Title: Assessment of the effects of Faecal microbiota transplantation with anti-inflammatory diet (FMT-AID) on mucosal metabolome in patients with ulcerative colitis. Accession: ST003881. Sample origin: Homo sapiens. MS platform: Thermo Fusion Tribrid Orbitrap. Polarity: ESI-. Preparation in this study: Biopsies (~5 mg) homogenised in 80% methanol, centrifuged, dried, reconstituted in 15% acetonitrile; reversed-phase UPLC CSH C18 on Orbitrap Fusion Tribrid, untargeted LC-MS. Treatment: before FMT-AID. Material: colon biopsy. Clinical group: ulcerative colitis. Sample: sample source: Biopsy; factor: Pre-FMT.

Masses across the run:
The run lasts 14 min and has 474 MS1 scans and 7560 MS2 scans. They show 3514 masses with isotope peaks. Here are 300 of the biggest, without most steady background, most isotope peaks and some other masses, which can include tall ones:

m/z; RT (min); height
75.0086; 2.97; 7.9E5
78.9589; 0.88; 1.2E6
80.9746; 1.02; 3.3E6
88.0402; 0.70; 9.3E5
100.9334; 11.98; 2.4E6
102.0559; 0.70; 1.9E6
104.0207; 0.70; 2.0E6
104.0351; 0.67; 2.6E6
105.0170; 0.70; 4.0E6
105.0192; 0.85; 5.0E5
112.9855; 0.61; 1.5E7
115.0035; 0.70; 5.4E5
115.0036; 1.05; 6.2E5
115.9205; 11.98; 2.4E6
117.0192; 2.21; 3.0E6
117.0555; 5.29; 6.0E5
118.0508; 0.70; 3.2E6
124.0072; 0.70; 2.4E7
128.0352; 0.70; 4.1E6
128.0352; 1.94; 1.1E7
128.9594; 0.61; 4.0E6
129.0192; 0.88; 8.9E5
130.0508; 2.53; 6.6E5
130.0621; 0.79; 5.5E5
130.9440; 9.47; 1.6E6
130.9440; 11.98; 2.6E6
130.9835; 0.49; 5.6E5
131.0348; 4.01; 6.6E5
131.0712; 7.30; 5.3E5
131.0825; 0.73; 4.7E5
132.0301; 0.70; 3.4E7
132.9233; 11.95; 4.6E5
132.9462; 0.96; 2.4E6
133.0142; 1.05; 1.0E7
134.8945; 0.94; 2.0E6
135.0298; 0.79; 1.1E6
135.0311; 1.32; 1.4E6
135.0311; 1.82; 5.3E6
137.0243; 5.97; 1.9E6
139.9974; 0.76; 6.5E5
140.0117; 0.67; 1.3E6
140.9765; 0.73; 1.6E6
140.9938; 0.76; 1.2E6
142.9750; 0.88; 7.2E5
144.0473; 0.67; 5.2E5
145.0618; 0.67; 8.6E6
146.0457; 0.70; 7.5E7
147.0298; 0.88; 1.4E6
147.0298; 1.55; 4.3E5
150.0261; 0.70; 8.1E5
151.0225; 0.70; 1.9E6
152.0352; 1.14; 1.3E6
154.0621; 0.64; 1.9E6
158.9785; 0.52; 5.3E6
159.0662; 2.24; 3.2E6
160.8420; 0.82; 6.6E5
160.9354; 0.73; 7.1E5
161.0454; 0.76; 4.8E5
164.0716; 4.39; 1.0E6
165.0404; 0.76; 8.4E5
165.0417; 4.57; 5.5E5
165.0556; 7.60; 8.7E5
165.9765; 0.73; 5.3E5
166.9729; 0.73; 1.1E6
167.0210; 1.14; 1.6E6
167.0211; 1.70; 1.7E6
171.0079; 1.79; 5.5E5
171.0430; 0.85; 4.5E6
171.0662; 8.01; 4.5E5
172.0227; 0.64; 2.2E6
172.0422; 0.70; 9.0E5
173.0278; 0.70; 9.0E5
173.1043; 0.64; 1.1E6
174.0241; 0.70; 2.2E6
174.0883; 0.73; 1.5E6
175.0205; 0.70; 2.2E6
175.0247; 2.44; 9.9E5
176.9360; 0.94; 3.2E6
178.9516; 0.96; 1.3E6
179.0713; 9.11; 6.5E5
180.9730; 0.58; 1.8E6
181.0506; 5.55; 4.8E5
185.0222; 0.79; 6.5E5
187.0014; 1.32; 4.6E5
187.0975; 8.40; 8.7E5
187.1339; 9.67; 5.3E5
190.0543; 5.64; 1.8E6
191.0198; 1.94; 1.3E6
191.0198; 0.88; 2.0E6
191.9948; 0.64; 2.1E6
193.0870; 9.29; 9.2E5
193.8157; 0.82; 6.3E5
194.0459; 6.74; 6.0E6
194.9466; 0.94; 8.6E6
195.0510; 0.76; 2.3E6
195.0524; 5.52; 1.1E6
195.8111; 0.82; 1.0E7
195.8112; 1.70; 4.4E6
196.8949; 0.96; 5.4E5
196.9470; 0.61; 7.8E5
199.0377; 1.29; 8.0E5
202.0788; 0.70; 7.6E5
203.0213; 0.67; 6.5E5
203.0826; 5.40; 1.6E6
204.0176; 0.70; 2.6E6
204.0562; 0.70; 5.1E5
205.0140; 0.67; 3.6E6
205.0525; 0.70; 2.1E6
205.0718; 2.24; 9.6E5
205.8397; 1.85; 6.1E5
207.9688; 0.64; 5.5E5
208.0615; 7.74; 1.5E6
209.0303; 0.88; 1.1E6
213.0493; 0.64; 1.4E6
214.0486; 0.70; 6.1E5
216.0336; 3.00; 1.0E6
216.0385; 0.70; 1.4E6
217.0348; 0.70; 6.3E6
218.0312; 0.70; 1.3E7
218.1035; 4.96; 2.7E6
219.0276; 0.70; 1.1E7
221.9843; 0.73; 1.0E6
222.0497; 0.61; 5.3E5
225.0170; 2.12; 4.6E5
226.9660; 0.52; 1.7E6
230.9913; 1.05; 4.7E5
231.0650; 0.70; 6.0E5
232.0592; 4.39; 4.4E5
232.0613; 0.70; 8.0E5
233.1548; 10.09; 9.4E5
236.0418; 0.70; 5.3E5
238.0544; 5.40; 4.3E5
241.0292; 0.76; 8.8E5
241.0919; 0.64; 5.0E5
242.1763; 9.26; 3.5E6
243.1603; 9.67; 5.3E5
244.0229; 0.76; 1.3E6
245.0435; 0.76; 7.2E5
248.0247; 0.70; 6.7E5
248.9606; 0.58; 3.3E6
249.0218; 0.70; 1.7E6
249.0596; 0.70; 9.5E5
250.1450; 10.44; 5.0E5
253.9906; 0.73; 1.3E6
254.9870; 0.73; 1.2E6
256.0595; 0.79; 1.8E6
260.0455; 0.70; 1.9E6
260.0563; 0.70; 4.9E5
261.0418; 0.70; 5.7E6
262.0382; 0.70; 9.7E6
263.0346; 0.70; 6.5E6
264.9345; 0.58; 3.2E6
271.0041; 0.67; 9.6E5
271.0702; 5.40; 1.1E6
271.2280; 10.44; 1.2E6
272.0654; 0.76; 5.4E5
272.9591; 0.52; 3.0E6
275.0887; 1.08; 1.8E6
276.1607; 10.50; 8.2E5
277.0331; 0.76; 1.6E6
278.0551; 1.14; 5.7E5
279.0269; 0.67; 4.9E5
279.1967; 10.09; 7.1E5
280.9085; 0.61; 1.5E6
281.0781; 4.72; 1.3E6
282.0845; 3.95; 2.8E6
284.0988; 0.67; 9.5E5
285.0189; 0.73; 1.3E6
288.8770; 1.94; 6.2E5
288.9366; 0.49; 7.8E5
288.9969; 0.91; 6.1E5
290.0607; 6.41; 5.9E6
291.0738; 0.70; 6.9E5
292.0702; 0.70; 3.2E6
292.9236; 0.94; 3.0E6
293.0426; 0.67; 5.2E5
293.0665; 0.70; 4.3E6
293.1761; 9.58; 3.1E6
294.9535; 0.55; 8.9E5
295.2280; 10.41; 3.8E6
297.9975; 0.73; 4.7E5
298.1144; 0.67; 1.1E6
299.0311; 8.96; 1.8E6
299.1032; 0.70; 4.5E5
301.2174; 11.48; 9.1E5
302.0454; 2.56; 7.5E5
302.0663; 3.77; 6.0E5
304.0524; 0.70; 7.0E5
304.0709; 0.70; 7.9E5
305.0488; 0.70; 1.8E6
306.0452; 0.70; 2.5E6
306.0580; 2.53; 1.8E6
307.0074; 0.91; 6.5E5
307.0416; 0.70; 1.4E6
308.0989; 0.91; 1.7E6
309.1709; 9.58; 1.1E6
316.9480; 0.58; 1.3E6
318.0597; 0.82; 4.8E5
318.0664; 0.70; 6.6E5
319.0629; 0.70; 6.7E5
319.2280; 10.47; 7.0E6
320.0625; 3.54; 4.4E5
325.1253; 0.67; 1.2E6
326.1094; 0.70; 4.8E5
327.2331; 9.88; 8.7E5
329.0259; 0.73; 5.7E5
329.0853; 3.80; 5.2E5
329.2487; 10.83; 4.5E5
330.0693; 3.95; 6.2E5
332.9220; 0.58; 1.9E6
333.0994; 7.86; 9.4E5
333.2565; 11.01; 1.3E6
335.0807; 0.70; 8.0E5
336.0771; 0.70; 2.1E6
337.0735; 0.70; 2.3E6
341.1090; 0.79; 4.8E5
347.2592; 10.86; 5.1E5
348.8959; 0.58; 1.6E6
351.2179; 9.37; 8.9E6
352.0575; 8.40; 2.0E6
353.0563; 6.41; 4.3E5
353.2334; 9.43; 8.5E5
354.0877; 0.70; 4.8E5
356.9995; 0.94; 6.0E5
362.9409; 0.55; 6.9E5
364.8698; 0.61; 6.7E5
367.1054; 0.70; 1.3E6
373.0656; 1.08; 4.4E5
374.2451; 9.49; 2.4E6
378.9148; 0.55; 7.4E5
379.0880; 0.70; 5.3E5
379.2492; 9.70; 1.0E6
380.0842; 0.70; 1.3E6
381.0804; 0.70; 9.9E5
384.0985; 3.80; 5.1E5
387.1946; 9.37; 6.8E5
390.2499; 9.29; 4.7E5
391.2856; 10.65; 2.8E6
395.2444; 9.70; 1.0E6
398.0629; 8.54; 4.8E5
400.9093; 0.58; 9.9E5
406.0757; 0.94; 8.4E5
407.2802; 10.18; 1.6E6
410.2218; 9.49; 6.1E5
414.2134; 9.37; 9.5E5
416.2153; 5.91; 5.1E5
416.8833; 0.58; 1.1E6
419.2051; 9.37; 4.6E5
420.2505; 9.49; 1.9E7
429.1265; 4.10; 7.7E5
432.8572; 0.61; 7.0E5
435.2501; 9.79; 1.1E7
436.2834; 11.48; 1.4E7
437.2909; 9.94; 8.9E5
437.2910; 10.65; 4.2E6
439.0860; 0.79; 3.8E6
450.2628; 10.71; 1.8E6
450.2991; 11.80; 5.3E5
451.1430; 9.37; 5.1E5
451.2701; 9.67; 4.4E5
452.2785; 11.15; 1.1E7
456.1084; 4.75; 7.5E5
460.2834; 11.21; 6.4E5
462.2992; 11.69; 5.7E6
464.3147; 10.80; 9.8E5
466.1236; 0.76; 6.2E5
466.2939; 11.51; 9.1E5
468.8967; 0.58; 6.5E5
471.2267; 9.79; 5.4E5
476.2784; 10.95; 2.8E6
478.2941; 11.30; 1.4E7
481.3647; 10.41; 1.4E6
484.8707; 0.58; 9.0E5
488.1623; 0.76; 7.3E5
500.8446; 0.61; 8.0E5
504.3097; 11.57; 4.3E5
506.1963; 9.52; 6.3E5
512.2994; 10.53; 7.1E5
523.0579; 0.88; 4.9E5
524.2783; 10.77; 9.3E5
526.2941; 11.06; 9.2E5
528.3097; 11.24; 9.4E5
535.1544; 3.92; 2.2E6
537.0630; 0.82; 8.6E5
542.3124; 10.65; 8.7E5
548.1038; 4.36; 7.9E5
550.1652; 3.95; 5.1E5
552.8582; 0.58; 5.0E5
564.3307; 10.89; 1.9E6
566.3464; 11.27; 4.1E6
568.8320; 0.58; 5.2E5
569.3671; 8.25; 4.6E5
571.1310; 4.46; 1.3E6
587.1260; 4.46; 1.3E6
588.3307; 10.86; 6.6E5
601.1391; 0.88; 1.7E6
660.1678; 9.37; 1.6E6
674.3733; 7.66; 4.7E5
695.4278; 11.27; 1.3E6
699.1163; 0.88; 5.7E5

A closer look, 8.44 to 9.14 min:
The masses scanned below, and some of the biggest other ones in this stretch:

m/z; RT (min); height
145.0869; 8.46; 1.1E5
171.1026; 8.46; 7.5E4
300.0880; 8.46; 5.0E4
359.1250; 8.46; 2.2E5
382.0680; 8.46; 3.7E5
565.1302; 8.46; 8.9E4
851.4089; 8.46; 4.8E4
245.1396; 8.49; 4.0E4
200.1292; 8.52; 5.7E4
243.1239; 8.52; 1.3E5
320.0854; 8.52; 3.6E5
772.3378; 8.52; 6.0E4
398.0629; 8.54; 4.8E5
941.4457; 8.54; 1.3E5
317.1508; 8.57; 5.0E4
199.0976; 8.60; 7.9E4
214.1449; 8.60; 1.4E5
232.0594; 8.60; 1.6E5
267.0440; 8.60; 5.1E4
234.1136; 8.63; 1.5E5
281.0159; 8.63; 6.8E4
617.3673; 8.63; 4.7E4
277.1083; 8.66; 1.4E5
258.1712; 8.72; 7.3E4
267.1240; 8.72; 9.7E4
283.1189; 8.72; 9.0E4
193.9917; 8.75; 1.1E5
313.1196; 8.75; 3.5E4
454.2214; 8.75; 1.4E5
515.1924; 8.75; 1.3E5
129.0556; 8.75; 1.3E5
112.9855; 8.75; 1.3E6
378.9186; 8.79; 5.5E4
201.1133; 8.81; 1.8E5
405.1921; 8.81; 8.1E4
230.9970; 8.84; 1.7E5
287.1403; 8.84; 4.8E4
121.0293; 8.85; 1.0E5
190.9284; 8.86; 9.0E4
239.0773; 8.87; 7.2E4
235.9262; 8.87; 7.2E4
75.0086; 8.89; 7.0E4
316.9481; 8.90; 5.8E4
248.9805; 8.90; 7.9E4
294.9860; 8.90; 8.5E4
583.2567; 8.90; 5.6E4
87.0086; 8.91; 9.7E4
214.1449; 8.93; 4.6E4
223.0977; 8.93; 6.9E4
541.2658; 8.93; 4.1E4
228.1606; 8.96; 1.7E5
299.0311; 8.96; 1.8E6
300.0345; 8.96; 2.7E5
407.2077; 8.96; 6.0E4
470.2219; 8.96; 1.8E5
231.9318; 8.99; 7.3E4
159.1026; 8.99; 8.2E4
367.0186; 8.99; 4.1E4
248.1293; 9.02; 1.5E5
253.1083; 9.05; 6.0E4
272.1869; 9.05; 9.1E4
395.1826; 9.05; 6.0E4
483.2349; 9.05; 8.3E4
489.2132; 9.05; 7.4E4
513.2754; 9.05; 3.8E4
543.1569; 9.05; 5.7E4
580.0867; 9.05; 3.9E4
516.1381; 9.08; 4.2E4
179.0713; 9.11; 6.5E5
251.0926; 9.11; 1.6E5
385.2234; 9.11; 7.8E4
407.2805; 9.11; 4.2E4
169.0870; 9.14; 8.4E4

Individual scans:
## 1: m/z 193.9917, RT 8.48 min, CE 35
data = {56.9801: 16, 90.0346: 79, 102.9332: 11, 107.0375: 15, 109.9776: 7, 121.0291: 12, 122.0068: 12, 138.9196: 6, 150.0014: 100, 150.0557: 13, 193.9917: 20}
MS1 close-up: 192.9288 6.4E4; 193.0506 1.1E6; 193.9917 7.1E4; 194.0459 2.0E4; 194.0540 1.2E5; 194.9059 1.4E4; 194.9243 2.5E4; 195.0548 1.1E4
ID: Ion C8H4NO3S-, likely [M-H]- of C8H5NO3S; structure open.
Fragment ions:
m/z 56.9801 C2HS- loss of C6H3NO3
m/z 90.0346 C6H4N- loss of C2O3S
m/z 122.0068 C6H4NS- loss of C2O3
m/z 150.0014 C7H4NOS- loss of CO2
m/z 193.9917 precursor

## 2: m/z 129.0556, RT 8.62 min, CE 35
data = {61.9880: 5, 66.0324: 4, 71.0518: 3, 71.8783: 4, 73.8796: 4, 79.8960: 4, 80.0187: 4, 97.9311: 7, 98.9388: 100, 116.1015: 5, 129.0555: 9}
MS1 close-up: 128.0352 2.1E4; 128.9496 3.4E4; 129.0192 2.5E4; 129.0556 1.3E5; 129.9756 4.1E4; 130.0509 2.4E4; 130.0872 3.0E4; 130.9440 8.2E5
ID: Tentative composition C6H9O3-. This scan alone may not settle the call. Much of the strong signal is not assigned to this ion.

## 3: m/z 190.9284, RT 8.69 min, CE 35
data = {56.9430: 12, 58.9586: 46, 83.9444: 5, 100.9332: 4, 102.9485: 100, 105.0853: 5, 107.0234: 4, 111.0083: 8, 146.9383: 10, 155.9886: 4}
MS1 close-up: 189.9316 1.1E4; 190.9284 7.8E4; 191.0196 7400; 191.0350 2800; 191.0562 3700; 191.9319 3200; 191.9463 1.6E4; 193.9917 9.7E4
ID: Likely inorganic or metal-containing ion.

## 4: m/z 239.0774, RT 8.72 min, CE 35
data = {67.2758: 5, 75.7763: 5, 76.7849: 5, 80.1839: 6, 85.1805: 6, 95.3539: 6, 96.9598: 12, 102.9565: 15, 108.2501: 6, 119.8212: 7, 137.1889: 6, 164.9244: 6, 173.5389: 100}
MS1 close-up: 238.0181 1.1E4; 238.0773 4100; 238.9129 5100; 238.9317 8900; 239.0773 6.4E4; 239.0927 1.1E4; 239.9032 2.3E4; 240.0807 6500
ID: Tentative composition C8H15O8-. This scan alone may not settle the call. Much of the strong signal is not assigned to this ion.

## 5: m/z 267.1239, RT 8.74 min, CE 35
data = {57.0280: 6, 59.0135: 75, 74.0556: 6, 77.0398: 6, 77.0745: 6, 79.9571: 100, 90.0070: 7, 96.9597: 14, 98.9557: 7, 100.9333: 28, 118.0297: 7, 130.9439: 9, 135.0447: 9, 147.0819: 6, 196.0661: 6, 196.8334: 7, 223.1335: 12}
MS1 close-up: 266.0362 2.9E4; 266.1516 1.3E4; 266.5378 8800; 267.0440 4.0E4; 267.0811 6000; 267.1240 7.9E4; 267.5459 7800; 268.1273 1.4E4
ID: Tentative composition C14H19O5-. Much of the strong signal is not assigned to this ion. The spectrum may be mixed.

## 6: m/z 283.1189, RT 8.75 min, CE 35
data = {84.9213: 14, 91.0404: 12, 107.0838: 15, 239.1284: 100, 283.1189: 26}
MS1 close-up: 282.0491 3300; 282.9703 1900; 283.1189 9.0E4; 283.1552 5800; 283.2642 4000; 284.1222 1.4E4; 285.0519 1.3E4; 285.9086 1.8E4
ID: Ion C14H19O6-, likely [M-H]- of C14H20O6; structure open.
Fragment ions:
m/z 91.0404 C3H7O3- loss of C11H12O3
m/z 239.1284 C13H19O4- loss of CO2
m/z 283.1189 precursor

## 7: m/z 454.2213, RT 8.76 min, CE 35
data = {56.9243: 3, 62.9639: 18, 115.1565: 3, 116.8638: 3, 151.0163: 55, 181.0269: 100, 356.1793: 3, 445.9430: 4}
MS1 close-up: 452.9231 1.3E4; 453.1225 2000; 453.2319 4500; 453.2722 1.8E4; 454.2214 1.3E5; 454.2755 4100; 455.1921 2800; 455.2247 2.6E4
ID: Best formula C19H38NO9P as [M-H]-; not identified further.
Fragment ions:
m/z 151.0163 C4H8O4P-
m/z 181.0269 C5H10O5P-

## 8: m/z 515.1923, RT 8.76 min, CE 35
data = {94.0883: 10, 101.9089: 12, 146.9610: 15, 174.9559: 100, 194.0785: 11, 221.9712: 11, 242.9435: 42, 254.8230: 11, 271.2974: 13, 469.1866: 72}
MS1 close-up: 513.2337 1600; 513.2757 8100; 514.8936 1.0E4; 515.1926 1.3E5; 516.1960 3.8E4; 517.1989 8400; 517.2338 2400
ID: Tentative composition C27H31O10-. Much of the strong signal is not assigned to this ion.

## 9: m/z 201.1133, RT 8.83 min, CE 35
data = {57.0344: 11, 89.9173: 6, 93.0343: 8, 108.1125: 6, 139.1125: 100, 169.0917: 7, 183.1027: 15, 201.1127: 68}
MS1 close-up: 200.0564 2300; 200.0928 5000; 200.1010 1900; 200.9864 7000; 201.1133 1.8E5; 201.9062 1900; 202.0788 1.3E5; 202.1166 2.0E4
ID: [M-H]- of C10H18O4, probably Sebacic acid, O=C(O)CCCCCCCCC(=O)O. Likely class: Fatty Acyls.
Fragment ions:
m/z 57.0344 C3H5O- loss of C7H12O3
m/z 93.0343 C6H5O-
m/z 139.1125 C9H15O- loss of CH2O3
m/z 183.1027 C10H15O3- loss of H2O
m/z 201.1127 precursor
Candidates for C10H18O4 [M-H]-, with the chance of each:
Sebacic acid, O=C(O)CCCCCCCCC(=O)O 0.79
not listed 0.21

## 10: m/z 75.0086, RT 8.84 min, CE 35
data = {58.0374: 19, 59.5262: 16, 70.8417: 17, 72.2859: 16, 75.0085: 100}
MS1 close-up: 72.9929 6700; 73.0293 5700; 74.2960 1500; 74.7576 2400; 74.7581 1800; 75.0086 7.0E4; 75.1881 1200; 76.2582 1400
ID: The ion is C2H3O3-. May be an in-source fragment.

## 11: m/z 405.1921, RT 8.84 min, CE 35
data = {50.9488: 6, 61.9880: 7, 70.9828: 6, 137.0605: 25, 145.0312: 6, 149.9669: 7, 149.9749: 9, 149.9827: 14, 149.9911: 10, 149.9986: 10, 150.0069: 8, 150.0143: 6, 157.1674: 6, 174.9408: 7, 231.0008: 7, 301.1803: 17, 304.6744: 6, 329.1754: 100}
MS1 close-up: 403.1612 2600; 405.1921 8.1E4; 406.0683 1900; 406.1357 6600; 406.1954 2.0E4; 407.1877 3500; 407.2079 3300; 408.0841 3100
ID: The ion is C22H29O7-. Likely class: Steroids and steroid derivatives.
Fragment ions:
m/z 137.0605 C8H9O2-
m/z 301.1803 C19H25O3- loss of C3H4O4
m/z 329.1754 C20H25O4- loss of C2H4O3
Candidates for C21H28O5 [M+HCOO]-, with the chance of each:
Cortisone, CC12CCC(=O)C=C1CCC1C2C(=O)CC2(C)C1CCC2(O)C(=O)CO 0.38
CC12C(=O)CC(=O)C=C1CCC1C2CCC2(C)C1CCC2(O)C(=O)CO 0.19
CC12C(=O)C=CCC1CCC1C2C(=O)CC2(C)C1CCC2(O)C(=O)CO 0.07
not listed 0.36

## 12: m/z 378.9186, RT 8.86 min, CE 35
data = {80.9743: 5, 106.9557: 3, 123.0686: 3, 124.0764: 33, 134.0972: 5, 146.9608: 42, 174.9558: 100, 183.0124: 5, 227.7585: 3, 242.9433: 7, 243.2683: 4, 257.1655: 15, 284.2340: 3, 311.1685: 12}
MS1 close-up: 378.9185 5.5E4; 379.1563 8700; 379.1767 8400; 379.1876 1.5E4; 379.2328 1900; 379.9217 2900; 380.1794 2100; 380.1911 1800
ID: Likely inorganic or metal-containing ion.

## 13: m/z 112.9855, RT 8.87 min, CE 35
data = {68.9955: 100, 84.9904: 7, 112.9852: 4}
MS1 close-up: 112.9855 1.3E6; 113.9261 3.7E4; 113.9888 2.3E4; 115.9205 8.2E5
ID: [M-H]- of C2HF3O2, probably Trifluoroacetic acid, O=C(O)C(F)(F)F.
Fragment ions:
m/z 68.9955 CF3- loss of CO2
m/z 84.9904 CF3O- loss of CO
m/z 112.9852 precursor
Candidates for C2HF3O2 [M-H]-, with the chance of each:
Trifluoroacetic acid, O=C(O)C(F)(F)F 0.81
not listed 0.19

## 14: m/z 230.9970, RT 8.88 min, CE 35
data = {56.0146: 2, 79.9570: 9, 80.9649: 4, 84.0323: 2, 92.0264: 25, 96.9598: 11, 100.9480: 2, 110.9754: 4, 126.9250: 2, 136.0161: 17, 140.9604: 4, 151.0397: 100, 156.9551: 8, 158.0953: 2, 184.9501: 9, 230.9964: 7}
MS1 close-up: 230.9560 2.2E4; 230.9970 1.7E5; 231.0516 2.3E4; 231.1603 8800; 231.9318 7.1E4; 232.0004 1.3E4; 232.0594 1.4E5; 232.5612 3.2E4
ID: Ion C8H7O6S-, likely [M-H]- of C8H8O6S; structure open.
Fragment ions:
m/z 80.9649 HO3S- loss of C8H6O3
m/z 92.0264 C6H4O-•
m/z 96.9598 HO4S- loss of C8H6O2
m/z 136.0161 C7H4O3-•
m/z 151.0397 C8H7O3- loss of SO3
m/z 230.9964 precursor
Candidates for C8H8O6S [M-H]-, with the chance of each:
methyl-4-hydroxybenzoate O-sulfate, COC(=O)c1ccc(OS(=O)(=O)O)cc1 0.27
Vanillin-4-sulfate, COc1cc(C=O)ccc1OS(=O)(=O)O 0.04
COC(=O)c1cccc(OS(=O)(=O)O)c1 (in silico) 0.04
not listed 0.65

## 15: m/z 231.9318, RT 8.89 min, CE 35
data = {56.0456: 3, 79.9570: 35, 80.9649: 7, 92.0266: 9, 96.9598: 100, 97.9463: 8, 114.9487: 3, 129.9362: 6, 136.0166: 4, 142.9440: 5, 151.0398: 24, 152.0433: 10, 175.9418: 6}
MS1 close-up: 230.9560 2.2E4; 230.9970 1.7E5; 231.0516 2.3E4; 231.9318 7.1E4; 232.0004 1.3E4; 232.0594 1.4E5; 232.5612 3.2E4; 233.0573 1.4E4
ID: Likely inorganic or metal-containing ion. This scan alone may not settle the call. The spectrum may be mixed.

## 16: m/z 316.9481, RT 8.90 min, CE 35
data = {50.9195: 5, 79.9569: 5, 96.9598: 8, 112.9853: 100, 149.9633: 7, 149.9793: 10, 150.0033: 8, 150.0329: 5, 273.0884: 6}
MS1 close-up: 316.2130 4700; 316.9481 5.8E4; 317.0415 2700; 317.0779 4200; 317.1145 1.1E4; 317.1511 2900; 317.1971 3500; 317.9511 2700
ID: Likely inorganic or metal-containing ion.

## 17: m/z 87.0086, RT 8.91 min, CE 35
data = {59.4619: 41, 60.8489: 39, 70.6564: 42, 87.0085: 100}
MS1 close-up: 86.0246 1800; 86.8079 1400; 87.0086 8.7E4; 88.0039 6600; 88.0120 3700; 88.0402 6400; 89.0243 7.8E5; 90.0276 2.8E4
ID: The ion is C3H3O3-. May be an in-source fragment. Much of the strong signal is not assigned to this ion.

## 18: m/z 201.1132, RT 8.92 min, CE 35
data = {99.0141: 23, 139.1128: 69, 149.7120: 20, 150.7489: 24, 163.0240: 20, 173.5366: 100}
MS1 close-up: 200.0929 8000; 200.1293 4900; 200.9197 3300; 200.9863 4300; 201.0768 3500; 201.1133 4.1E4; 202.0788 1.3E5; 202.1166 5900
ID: Ion C10H17O4-, likely [M-H]- of C10H18O4; structure open. Much of the strong signal is not assigned to this ion.

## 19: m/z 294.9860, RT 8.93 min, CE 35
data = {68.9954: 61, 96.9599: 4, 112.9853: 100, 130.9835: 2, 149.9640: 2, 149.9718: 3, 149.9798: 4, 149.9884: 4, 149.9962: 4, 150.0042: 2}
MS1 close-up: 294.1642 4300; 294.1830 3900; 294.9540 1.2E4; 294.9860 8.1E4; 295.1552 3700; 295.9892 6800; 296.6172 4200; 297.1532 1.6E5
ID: Likely inorganic or metal-containing ion.

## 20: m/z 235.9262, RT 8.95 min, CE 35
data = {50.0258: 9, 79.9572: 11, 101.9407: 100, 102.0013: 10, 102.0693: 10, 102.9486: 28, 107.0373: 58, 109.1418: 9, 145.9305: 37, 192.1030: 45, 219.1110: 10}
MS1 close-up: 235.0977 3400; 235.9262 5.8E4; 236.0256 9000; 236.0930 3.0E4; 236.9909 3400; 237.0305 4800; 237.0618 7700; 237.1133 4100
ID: Likely inorganic or metal-containing ion.

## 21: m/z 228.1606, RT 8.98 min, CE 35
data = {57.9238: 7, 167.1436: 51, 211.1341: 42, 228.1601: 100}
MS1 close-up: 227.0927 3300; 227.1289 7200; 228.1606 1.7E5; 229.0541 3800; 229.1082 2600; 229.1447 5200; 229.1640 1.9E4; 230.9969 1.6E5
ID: Ion C12H22NO3-, likely [M-H]- of C12H23NO3; structure open. Likely class: Fatty Acyls.
Fragment ions:
m/z 167.1436 C11H19O- loss of CH3NO2
m/z 211.1341 C12H19O3- loss of NH3
m/z 228.1601 precursor
Candidates for C12H23NO3 [M-H]-, with the chance of each:
12-amino-12-oxododecanoic acid, NC(=O)CCCCCCCCCCC(=O)O (in silico) 0.12
not listed 0.88

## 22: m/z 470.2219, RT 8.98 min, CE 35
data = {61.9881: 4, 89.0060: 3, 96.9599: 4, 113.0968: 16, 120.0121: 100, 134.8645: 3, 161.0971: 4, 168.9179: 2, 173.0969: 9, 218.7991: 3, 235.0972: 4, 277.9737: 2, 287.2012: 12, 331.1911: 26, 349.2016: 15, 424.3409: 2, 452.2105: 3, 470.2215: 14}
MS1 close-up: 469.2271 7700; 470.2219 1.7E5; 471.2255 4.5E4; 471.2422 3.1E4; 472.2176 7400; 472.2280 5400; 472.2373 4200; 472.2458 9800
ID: Ion C23H36NO7S-, likely [M-H]- of C23H37NO7S; structure open.
Fragment ions:
m/z 96.9599 HO4S-
m/z 113.0968 C7H13O-
m/z 120.0121 C3H6NO2S-
m/z 161.0971 C11H13O-
m/z 173.0969 C12H13O-
m/z 287.2012 C19H27O2- loss of C4H9NO5S
m/z 331.1911 C20H27O4- loss of C3H9NO3S
m/z 349.2016 C20H29O5- loss of C3H7NO2S
m/z 470.2215 precursor

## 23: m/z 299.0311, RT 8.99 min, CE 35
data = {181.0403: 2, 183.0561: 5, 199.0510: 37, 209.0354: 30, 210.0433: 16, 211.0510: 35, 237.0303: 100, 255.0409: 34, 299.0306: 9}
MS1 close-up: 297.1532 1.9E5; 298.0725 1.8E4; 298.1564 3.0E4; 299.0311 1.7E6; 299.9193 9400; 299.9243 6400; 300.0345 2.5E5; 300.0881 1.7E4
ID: [M-H]- of C14H8N2O6; best candidate, uncertain: Cinnabarinic acid, Nc1c(C(=O)O)c2nc3c(C(=O)O)cccc3oc-2cc1=O. Likely class: Diazanaphthalenes.
Fragment ions:
m/z 183.0561 C11H7N2O- loss of C3O5
m/z 199.0510 C11H7N2O2- loss of C3O4
m/z 211.0510 C12H7N2O2- loss of C2O4
m/z 255.0409 C13H7N2O4- loss of CO2
m/z 299.0306 precursor
Candidates for C14H8N2O6 [M-H]-, with the chance of each:
Cinnabarinic acid, Nc1c(C(=O)O)c2nc3c(C(=O)O)cccc3oc-2cc1=O 0.51
not listed 0.49

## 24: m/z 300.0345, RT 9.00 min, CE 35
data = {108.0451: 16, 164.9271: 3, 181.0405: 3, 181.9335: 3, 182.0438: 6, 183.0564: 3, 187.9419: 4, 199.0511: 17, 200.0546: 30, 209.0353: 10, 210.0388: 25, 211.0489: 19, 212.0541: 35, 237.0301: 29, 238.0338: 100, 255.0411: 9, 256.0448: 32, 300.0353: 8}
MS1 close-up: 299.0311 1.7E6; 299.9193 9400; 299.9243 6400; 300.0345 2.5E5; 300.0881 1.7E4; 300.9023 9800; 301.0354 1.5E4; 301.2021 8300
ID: The ion is C14H7N2O6-. What was isolated is the M+1 isotope of that ion.

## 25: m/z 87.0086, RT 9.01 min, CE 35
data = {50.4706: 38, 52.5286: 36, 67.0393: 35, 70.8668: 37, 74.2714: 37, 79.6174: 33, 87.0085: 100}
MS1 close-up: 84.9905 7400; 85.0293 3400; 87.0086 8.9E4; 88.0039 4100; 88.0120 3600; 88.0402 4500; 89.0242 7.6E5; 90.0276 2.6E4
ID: The ion is C3H3O3-. May be an in-source fragment. Much of the strong signal is not assigned to this ion.

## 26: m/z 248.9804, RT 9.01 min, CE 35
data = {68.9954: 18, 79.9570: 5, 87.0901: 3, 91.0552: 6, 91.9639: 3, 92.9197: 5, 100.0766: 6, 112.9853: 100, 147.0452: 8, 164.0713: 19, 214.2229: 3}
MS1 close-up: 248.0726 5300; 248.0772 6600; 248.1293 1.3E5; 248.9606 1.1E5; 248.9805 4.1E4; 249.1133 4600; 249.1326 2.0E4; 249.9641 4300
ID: Not annotated. The spectrum may be mixed.

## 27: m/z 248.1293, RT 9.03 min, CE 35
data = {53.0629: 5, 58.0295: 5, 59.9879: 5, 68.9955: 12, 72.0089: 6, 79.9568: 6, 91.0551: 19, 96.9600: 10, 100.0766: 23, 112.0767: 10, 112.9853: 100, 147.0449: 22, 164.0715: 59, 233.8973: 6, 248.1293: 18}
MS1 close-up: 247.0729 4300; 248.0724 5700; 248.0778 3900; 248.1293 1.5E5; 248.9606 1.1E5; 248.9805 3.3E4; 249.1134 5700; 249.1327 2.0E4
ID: Not annotated.

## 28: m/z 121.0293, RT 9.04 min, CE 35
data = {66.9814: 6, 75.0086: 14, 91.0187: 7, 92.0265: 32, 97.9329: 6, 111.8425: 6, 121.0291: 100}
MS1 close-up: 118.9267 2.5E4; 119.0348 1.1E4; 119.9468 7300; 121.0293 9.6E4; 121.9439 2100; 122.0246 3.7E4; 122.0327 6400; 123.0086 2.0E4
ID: [M-H]- of C7H6O2; a weak lead is 4-hydroxybenzaldehyde, O=Cc1ccc(O)cc1 or something close to it. Likely class: Organooxygen compounds.
Fragment ions:
m/z 92.0265 C6H4O-•
m/z 121.0291 precursor
Candidates for C7H6O2 [M-H]-, with the chance of each:
4-hydroxybenzaldehyde, O=Cc1ccc(O)cc1 0.36
3-Hydroxybenzaldehyde, O=Cc1cccc(O)c1 0.18
not listed 0.46

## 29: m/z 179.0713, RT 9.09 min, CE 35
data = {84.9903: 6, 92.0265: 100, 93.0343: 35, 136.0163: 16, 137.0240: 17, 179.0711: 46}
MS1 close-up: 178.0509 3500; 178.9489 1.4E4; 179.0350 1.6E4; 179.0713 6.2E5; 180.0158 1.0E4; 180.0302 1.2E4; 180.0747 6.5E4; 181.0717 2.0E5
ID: [M-H]-, C10H12O3, CCCOC(=O)c1ccc(O)cc1, Propylparaben [level 2] Regioisomers cannot be ruled out by MS2.
Fragment ions:
m/z 92.0265 C6H4O-•
m/z 93.0343 C6H5O- (*c1ccc(O)cc1)
m/z 136.0163 C7H4O3-•
m/z 137.0240 C7H5O3- loss of C3H6
m/z 179.0711 precursor

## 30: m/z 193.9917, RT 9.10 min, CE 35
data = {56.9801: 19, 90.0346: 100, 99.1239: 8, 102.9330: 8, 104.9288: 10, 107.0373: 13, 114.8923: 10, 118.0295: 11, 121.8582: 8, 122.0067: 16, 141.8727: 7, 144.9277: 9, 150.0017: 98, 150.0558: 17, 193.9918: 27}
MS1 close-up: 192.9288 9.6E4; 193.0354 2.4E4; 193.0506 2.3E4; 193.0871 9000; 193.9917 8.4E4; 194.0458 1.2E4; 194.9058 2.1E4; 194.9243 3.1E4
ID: Ion C8H4NO3S-, likely [M-H]- of C8H5NO3S; structure open.
Fragment ions:
m/z 56.9801 C2HS- loss of C6H3NO3
m/z 90.0346 C6H4N- loss of C2O3S
m/z 118.0295 C7H4NO- loss of CO2S
m/z 122.0067 C6H4NS- loss of C2O3
m/z 150.0017 C7H4NOS- loss of CO2
m/z 193.9918 precursor

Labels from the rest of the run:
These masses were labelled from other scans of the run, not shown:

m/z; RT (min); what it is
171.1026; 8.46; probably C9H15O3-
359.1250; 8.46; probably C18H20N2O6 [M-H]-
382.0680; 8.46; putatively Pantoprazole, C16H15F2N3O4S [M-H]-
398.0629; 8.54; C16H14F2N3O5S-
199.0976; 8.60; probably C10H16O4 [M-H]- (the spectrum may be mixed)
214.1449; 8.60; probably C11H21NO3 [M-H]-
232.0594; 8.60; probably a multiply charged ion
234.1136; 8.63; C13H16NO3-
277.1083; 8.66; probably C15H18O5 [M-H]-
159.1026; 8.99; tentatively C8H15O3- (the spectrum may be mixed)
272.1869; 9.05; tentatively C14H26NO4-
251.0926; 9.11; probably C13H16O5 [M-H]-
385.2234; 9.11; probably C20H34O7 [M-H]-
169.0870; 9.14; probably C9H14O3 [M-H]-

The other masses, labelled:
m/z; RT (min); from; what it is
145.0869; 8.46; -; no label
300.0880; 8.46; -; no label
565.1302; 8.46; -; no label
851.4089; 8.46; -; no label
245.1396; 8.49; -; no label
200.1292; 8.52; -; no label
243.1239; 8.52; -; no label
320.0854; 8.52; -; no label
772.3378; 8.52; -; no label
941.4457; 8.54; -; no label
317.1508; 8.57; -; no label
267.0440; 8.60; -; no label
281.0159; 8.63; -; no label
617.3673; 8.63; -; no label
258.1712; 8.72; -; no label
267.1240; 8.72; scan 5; tentatively C14H19O5- (the spectrum may be mixed)
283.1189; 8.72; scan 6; probably C14H20O6 [M-H]-
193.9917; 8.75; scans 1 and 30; probably C8H5NO3S [M-H]-
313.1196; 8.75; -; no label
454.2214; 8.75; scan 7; probably C19H38NO9P [M-H]-
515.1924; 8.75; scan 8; tentatively C27H31O10- (the spectrum may be mixed)
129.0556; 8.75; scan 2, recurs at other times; tentatively C6H9O3- (the spectrum may be mixed) (perhaps background, or a peak's tail)
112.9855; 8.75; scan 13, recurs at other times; likely Trifluoroacetic acid, C2HF3O2 [M-H]-, usually a lab contaminant (perhaps background, or a peak's tail)
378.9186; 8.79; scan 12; probably an inorganic or metal-containing ion
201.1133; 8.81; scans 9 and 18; likely Sebacic acid, C10H18O4 [M-H]-
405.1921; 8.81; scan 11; C22H29O7-
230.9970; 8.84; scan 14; probably C8H8O6S [M-H]-
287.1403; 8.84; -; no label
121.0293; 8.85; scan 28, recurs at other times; tentatively 4-hydroxybenzaldehyde or an isomer, C7H6O2 [M-H]- (perhaps background, or a peak's tail)
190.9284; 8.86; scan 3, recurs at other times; probably an inorganic or metal-containing ion (perhaps background, or a peak's tail)
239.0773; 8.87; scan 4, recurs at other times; tentatively C8H15O8- (the spectrum may be mixed) (perhaps background, or a peak's tail)
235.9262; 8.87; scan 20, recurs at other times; probably an inorganic or metal-containing ion (perhaps background, or a peak's tail)
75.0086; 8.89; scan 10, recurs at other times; probably C2H3O3- (perhaps background, or a peak's tail)
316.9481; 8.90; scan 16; probably an inorganic or metal-containing ion
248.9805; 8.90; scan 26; no label
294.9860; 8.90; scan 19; probably an inorganic or metal-containing ion
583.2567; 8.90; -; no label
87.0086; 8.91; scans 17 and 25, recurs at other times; probably C3H3O3- (the spectrum may be mixed) (perhaps background, or a peak's tail)
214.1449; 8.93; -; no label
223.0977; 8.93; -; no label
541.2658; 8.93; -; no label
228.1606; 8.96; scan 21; probably C12H23NO3 [M-H]-
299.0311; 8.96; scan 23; tentatively Cinnabarinic acid, C14H8N2O6 [M-H]-
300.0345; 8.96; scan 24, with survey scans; probably an isotope peak of 299.0311
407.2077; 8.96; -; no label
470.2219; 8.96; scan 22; probably C23H37NO7S [M-H]-
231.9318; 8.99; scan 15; probably an inorganic or metal-containing ion
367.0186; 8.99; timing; probably [M-H+HCOONa]- of the molecule that gives 299.0311 (tentatively Cinnabarinic acid)
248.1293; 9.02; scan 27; no label
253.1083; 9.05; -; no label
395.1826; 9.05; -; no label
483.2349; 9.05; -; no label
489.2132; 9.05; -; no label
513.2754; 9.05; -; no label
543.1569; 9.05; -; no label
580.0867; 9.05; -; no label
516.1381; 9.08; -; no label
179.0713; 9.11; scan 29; putatively Propylparaben, C10H12O3 [M-H]-
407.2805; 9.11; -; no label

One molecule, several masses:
- At 8.96 min, 2 masses probably come from one molecule, tentatively Cinnabarinic acid (C14H8N2O6): 299.0311 [M-H]- and 367.0186 [M-H+HCOONa]-.